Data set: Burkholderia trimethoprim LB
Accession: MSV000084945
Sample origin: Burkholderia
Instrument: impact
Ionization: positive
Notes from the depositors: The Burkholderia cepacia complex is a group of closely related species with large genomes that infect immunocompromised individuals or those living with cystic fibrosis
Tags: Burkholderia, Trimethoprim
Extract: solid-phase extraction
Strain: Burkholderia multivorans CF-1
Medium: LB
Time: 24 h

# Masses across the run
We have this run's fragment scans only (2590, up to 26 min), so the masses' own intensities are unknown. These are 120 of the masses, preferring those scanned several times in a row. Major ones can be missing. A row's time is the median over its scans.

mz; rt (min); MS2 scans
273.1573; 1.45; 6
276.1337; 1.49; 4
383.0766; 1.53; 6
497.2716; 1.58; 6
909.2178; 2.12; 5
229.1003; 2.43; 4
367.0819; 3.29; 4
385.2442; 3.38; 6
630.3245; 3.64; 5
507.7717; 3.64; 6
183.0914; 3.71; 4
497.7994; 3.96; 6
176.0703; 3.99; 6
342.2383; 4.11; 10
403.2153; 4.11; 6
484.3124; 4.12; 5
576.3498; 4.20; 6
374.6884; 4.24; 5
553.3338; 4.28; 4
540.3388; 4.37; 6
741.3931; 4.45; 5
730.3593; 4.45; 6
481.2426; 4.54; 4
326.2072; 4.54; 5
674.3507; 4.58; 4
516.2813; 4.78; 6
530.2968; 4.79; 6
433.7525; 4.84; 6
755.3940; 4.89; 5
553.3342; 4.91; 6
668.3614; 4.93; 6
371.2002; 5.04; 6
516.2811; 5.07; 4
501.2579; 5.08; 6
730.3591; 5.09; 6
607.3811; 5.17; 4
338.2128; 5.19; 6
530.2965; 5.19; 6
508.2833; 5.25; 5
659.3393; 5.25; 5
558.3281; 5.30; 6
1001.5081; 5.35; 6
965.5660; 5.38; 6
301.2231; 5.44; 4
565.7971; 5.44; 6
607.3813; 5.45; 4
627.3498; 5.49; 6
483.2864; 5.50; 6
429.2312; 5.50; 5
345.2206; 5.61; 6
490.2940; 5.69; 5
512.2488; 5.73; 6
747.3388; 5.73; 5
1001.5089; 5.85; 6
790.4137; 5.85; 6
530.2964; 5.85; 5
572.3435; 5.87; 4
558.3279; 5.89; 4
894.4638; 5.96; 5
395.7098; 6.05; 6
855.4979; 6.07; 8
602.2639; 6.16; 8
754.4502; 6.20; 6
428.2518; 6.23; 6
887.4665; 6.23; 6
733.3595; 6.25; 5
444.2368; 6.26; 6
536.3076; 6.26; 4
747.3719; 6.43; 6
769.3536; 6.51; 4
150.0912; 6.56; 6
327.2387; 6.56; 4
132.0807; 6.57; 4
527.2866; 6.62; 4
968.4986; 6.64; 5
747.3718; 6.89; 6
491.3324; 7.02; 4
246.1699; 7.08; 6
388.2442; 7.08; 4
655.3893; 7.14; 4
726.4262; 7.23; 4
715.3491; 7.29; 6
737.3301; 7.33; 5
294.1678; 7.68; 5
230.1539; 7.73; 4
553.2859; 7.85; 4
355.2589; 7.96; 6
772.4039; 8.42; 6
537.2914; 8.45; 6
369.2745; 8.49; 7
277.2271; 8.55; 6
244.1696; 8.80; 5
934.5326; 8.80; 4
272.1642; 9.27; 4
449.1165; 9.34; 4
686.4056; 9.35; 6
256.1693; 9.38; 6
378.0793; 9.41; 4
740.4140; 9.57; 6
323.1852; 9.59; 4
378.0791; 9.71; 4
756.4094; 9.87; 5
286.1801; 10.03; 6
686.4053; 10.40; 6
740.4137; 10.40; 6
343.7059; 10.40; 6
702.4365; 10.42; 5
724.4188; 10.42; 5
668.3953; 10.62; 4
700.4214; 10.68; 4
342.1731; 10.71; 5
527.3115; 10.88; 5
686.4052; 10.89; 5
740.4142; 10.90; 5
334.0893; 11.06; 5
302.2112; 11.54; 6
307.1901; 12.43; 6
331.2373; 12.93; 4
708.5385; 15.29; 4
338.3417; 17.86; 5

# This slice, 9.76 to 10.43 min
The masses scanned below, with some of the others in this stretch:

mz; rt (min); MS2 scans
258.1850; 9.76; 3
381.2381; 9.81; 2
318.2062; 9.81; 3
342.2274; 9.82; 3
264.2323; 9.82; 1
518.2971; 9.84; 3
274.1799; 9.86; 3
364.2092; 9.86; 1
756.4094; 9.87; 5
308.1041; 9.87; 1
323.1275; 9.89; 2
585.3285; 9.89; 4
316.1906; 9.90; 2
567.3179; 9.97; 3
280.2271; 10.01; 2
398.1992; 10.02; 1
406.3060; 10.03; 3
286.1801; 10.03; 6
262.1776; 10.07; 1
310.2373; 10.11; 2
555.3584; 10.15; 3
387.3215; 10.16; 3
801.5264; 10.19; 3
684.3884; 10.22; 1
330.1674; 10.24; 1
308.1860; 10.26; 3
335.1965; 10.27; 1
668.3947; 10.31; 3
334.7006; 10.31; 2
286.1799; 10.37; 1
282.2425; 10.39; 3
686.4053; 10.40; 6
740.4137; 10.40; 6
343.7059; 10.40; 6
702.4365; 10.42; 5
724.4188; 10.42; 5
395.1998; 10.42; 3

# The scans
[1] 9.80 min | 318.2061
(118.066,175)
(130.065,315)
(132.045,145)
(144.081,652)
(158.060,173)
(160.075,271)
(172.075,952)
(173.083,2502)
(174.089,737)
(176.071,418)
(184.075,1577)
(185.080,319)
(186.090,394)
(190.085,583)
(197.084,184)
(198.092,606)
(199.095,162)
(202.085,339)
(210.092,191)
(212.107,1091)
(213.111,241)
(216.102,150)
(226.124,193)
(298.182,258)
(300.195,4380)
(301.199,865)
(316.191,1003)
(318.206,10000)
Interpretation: Precursor loses H2O to 300.195. Low-mass fragments fit 144.081 C10H10N+, 130.065 C9H8N+.

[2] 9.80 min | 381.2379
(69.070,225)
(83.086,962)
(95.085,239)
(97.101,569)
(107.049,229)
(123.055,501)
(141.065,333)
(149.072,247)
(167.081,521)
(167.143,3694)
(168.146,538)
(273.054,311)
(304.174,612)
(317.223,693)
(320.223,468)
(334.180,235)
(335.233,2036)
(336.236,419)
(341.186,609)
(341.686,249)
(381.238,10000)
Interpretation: Precursor loses CH2O2 to 335.233, CH2O2 + H2O to 317.223. Candidate ion formulas, none certain: C20H33N2O5+ 0.84. The first would be C20H32N2O5 as [M+H]+. Under C20H33N2O5+: fragment formulas: 335.233 C19H31N2O3+, 320.223 C19H30NO3+, 317.223 C19H29N2O2+, 167.143 C11H19O+, 167.081 C8H11N2O2+, 149.072 C8H9N2O+, 141.065 C6H9N2O2+, 123.055 C6H7N2O+, 107.049 C7H7O+, 97.101 C7H13+, 95.085 C7H11+, 83.086 C6H11+, 69.070 C5H9+.

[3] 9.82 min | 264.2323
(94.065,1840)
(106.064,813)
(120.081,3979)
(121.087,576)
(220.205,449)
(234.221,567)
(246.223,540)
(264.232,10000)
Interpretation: Ion formula probably C17H30NO+.
Fragment ions: 264.232: C17H30NO+ precursor; 234.221: C16H28N+ (loss of CH2O); 220.205: C15H26N+ (loss of C2H4O); 120.081: C8H10N+; 106.064: C7H8N+; 94.065: C6H8N+

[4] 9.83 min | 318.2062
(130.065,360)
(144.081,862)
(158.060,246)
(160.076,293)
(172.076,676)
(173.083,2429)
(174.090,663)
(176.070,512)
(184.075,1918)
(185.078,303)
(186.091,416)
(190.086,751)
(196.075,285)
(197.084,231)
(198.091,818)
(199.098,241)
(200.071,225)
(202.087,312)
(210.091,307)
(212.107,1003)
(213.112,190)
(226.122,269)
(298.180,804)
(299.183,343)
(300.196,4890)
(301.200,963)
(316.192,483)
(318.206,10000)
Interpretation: Precursor loses H2O to 300.196. Candidate ion formulas, none certain: C19H28NO3+ 0.94. The first would be C19H27NO3 as [M+H]+. Under C19H28NO3+: assigned ions: 300.196 C19H26NO2+, 202.087 C12H12NO2+, 190.086 C11H12NO2+, 186.091 C12H12NO+, 176.070 C10H10NO2+, 172.076 C11H10NO+, 160.076 C10H10NO+, 158.060 C10H8NO+, 144.081 C10H10N+, 130.065 C9H8N+.

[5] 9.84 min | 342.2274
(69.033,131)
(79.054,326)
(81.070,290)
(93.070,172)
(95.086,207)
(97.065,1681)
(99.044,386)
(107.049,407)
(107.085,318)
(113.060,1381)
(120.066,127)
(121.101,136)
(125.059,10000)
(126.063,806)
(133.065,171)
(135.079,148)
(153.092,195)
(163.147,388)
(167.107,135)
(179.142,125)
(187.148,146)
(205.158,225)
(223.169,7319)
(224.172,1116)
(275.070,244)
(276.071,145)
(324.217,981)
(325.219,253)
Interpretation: Ion formula C18H32NO5+; adduct and structure open.
Fragment ions: 324.217: C18H30NO4+ (loss of H2O); 223.169: C14H23O2+; 125.059: C7H9O2+; 113.060: C6H9O2+; 107.049: C7H7O+; 97.065: C6H9O+

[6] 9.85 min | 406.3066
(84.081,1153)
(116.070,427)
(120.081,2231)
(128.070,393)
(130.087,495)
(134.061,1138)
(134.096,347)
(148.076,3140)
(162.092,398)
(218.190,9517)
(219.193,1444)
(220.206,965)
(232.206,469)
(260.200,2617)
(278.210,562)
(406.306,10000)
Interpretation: Ion formula probably C23H40N3O3+.
Fragment ions: 406.306: C23H40N3O3+ precursor; 260.200: C17H26NO+; 232.206: C16H26N+; 220.206: C15H26N+; 218.190: C15H24N+; 162.092: C10H12NO+; 148.076: C9H10NO+; 134.061: C8H8NO+; 130.087: C6H12NO2+; 128.070: C6H10NO2+; 120.081: C8H10N+; 116.070: C5H10NO2+; 84.081: C5H10N+

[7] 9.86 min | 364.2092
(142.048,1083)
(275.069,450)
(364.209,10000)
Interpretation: Ion formula probably C18H31NNaO5+. This scan alone may not settle the call.
Fragment ions: 364.209: C18H31NNaO5+ precursor; 142.048: C4H9NNaO3+

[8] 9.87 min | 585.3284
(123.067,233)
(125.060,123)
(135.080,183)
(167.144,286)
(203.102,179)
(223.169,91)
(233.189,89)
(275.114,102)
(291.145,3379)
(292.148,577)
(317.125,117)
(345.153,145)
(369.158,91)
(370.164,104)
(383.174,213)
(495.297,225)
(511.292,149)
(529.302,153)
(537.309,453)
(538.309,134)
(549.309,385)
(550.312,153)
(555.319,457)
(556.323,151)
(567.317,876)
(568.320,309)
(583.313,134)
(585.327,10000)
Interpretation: Precursor loses H2O to 567.317, CH2O to 555.319, 2 H2O to 549.309. Low-mass fragments fit 135.080 C9H11O+, 123.067 C5H7N4+.

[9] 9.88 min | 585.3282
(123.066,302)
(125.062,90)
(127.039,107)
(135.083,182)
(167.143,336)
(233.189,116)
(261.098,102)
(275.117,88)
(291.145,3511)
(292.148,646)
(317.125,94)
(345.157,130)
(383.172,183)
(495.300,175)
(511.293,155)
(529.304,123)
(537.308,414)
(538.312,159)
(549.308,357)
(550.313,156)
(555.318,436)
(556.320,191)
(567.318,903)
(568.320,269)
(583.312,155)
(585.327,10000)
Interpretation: Precursor loses H2O to 567.318, CH2O to 555.318, 2 H2O to 549.308. Low-mass fragments fit 167.143 C11H19O+.

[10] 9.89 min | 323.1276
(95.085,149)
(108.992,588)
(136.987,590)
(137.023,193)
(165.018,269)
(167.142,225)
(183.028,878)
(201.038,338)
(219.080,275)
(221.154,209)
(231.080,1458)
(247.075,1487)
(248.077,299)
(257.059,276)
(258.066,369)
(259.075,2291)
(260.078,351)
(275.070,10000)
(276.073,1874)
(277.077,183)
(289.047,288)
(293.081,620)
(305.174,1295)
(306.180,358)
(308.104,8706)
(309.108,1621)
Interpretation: Ion C20H19O4+, likely [M+H]+ of C20H18O4; structure open.
Candidates for C20H18O4 [M+H]+, with the chance of each: 4''-Deoxyterphenyllin, COc1cc(-c2ccccc2)c(OC)c(O)c1-c1ccc(O)cc1, p=0.09; 2,5-dimethoxy-3,6-diphenylbenzene-1,4-diol, COc1c(O)c(-c2ccccc2)c(OC)c(O)c1-c1ccccc1, p=0.09; 4,6-dimethoxy-2,5-diphenylbenzene-1,3-diol, COc1c(O)c(-c2ccccc2)c(O)c(OC)c1-c1ccccc1, p=0.07; 3-(4-hydroxyphenyl)-2,5-dimethoxy-6-phenylphenol, COc1cc(-c2ccc(O)cc2)c(OC)c(O)c1-c1ccccc1, p=0.06; something else, p=0.69
Fragment ions: 308.104: C19H16O4+•; 293.081: C18H13O4+ (loss of C2H6); 275.070: C18H11O3+; 259.075: C18H11O2+; 247.075: C17H11O2+ (loss of C3H8O2); 231.080: C17H11O+ (loss of C3H8O3)

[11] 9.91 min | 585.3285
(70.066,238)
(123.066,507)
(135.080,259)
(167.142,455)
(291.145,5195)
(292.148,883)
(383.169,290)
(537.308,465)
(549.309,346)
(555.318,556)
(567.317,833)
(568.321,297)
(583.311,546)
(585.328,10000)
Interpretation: Precursor loses CH2O to 555.318. Low-mass fragments fit 123.066 C5H7N4+. Candidate ion formulas, none certain: C32H49N4O2S2+ 0.11.

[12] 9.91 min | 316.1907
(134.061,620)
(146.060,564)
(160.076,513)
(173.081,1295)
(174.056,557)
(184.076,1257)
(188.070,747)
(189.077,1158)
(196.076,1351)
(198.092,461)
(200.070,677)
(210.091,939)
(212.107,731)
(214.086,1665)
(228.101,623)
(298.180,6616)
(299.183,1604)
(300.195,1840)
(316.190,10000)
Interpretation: Ion C19H26NO3+, likely [M+H]+ of C19H25NO3; structure open.
Fragment ions: 316.190: C19H26NO3+ precursor; 298.180: C19H24NO2+ (loss of H2O); 214.086: C13H12NO2+; 212.107: C14H14NO+; 200.070: C12H10NO2+; 198.092: C13H12NO+; 188.070: C11H10NO2+; 184.076: C12H10NO+; 174.056: C10H8NO2+; 160.076: C10H10NO+; 146.060: C9H8NO+; 134.061: C8H8NO+

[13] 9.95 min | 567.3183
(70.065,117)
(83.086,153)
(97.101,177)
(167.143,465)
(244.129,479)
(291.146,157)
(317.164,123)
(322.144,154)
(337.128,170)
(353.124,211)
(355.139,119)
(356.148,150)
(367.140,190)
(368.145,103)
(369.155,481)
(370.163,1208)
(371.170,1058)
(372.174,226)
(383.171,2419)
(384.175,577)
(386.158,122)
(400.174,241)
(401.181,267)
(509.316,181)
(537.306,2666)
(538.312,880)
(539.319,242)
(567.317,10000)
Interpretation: Low-mass fragments fit 167.143 C11H19O+, 97.101 C7H13+.

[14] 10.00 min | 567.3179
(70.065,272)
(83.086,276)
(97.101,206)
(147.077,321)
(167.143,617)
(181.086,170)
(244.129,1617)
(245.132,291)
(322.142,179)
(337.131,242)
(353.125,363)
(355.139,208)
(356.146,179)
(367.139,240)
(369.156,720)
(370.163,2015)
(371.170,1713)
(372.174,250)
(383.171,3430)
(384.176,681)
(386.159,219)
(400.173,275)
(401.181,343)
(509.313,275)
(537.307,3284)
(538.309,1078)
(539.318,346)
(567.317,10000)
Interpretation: Precursor loses CH2O to 537.307. Low-mass fragments fit 167.143 C11H19O+, 147.077 C5H11N2O3+, 97.101 C7H13+, 83.086 C6H11+, 70.065 C4H8N+.

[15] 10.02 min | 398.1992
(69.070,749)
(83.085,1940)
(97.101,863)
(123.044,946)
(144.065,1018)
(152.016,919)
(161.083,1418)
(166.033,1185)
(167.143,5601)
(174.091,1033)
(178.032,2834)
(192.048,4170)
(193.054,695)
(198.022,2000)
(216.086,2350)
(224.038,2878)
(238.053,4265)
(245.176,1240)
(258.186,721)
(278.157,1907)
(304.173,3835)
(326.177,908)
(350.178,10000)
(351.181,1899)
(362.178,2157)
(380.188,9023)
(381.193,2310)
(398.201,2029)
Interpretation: Ion formula C20H32NO5S+; adduct and structure open.
Fragment ions: 398.201: C20H32NO5S+ precursor; 380.188: C20H30NO4S+ (loss of H2O); 362.178: C20H28NO3S+ (loss of 2 H2O); 350.178: C19H28NO3S+ (loss of CH4O2); 304.173: C18H26NOS+ (loss of C2H6O4); 278.157: C16H24NOS+; 258.186: C17H24NO+; 238.053: C11H12NO3S+; 224.038: C10H10NO3S+; 216.086: C9H14NO5+; 198.022: C8H8NO3S+; 192.048: C10H10NOS+; 178.032: C9H8NOS+; 174.091: C11H12NO+; 167.143: C11H19O+; 166.033: C8H8NOS+; 161.083: C10H11NO+•; 152.016: C7H6NOS+; 144.065: C6H10NO3+; 123.044: C7H7O2+; 97.101: C7H13+; 83.085: C6H11+; 69.070: C5H9+

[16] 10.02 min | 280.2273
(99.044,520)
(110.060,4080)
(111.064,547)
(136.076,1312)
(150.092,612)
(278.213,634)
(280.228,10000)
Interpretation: Ion formula C17H30NO2+; adduct and structure open. This scan alone may not settle the call.
Fragment ions: 280.228: C17H30NO2+ precursor; 150.092: C9H12NO+; 136.076: C8H10NO+; 110.060: C6H8NO+; 99.044: C5H7O2+

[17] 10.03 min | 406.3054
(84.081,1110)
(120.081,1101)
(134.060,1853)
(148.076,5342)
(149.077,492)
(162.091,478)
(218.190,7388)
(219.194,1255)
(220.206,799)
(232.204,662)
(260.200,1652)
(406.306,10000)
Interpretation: Ion formula probably C23H40N3O3+.
Fragment ions: 406.306: C23H40N3O3+ precursor; 260.200: C17H26NO+; 220.206: C15H26N+; 218.190: C15H24N+; 162.091: C10H12NO+; 148.076: C9H10NO+; 134.060: C8H8NO+; 120.081: C8H10N+; 84.081: C5H10N+

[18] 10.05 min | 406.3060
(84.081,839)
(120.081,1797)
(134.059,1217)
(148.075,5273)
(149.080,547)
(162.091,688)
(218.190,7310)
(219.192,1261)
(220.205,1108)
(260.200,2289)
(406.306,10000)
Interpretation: Ion formula probably C23H40N3O3+.
Fragment ions: 406.306: C23H40N3O3+ precursor; 260.200: C17H26NO+; 218.190: C15H24N+; 162.091: C10H12NO+; 148.075: C9H10NO+; 134.059: C8H8NO+; 120.081: C8H10N+; 84.081: C5H10N+

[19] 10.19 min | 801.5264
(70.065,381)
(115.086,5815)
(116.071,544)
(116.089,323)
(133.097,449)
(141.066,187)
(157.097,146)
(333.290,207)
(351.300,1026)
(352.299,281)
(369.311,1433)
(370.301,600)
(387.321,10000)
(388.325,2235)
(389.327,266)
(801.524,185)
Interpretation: Low-mass fragments fit 116.071 C5H10NO2+, 115.086 C5H11N2O+.

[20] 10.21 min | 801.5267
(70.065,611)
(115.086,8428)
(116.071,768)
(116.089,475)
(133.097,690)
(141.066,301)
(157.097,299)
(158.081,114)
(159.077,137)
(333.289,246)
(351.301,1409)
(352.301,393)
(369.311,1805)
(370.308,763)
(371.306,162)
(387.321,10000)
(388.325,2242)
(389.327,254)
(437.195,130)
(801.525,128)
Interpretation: Low-mass fragments fit 133.097 C5H13N2O2+, 116.071 C5H10NO2+, 115.086 C5H11N2O+, 70.065 C4H8N+.

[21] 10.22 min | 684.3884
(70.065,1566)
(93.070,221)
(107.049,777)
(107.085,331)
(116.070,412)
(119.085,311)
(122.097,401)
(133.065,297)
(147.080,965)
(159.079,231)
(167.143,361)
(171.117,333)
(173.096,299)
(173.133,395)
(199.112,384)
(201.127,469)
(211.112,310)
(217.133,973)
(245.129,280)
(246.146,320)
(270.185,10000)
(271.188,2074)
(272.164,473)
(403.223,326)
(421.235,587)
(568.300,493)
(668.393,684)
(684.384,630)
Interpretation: Low-mass fragments fit 107.049 C7H7O+, 70.065 C4H8N+. Commonly read as 70.065 (proline immonium), though other structures fit.

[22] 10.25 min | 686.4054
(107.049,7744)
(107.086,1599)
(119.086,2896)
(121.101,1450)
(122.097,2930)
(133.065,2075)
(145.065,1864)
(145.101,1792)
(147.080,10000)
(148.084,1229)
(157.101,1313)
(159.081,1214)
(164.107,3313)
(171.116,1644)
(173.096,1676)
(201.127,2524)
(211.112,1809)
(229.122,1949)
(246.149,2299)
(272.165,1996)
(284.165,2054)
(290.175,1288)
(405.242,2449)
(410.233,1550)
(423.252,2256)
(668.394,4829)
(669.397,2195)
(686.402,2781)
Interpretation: Candidate ion formulas, none certain: C42H56NO7+ 0.57. The first would be C42H55NO7 as [M+H]+. Under C42H56NO7+: fragments: 668.394 C42H54NO6+, 423.252 C27H35O4+, 410.233 C25H32NO4+, 405.242 C27H33O3+, 290.175 C17H24NO3+, 284.165 C18H22NO2+, 272.165 C17H22NO2+, 246.149 C15H20NO2+, 229.122 C15H17O2+, 211.112 C15H15O+, 201.127 C14H17O+, 173.096 C12H13O+, 171.116 C13H15+, 164.107 C10H14NO+, 159.081 C11H11O+, 157.101 C12H13+, 147.080 C10H11O+, 145.101 C11H13+, 145.065 C10H9O+, 133.065 C9H9O+, 122.097 C8H12N+, 121.101 C9H13+, 119.086 C9H11+, 107.086 C8H11+, 107.049 C7H7O+.

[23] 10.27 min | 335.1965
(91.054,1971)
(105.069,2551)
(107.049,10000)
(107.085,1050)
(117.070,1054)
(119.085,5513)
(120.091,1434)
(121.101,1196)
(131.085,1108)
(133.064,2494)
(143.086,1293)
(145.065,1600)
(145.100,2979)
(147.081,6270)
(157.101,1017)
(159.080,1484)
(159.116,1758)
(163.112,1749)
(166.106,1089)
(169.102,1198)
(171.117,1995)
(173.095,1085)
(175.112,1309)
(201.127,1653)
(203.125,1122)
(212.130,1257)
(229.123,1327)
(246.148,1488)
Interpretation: Low-mass fragments fit 171.117 C13H15+, 163.112 C11H15O+, 157.101 C12H13+, 133.064 C9H9O+, 131.085 C10H11+, 121.101 C9H13+, 119.085 C9H11+, 117.070 C9H9+, 107.049 C7H7O+, 105.069 C8H9+, 91.054 C7H7+. Commonly read as 91.054 (benzyl or tropylium), though other structures fit. Candidate ion formulas, none certain: C18H27N2O4+ 0.20.

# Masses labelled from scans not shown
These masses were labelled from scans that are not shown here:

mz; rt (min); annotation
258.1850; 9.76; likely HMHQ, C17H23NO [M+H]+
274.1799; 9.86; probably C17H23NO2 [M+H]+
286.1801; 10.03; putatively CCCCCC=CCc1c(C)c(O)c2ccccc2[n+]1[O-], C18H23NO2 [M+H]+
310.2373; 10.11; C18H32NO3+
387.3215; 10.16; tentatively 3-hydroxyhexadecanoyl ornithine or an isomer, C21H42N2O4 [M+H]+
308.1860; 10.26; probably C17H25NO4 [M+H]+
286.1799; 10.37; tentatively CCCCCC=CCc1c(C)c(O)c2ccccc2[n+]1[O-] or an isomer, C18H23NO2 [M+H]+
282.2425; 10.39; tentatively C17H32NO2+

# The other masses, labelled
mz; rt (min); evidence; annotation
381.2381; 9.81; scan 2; not assigned
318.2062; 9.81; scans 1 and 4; not assigned
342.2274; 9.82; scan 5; C18H32NO5+
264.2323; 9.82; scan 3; tentatively C17H30NO+
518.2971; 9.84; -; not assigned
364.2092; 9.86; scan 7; tentatively C18H31NNaO5+
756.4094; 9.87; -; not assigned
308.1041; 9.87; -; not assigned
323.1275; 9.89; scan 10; probably C20H18O4 [M+H]+
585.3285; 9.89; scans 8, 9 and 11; not assigned
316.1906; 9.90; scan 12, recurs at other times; probably C19H25NO3 [M+H]+ (perhaps background, or a peak's tail)
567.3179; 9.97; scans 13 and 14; not assigned
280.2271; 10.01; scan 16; probably C17H30NO2+
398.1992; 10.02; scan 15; C20H32NO5S+
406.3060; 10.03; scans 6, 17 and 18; tentatively C23H40N3O3+
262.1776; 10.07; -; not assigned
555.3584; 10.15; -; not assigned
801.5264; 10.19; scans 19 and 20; not assigned
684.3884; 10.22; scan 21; not assigned
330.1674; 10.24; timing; probably [M+Na]+ of the molecule that gives 308.1860 (C17H25NO4)
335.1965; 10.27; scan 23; not assigned
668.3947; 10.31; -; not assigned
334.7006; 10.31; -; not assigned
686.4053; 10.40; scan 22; not assigned
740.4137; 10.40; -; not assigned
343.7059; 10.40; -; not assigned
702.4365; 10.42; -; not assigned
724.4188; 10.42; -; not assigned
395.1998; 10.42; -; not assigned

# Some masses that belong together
- At 10.26 min, 2 masses probably come from one molecule, C17H25NO4: 308.1860 [M+H]+ and 330.1674 [M+Na]+.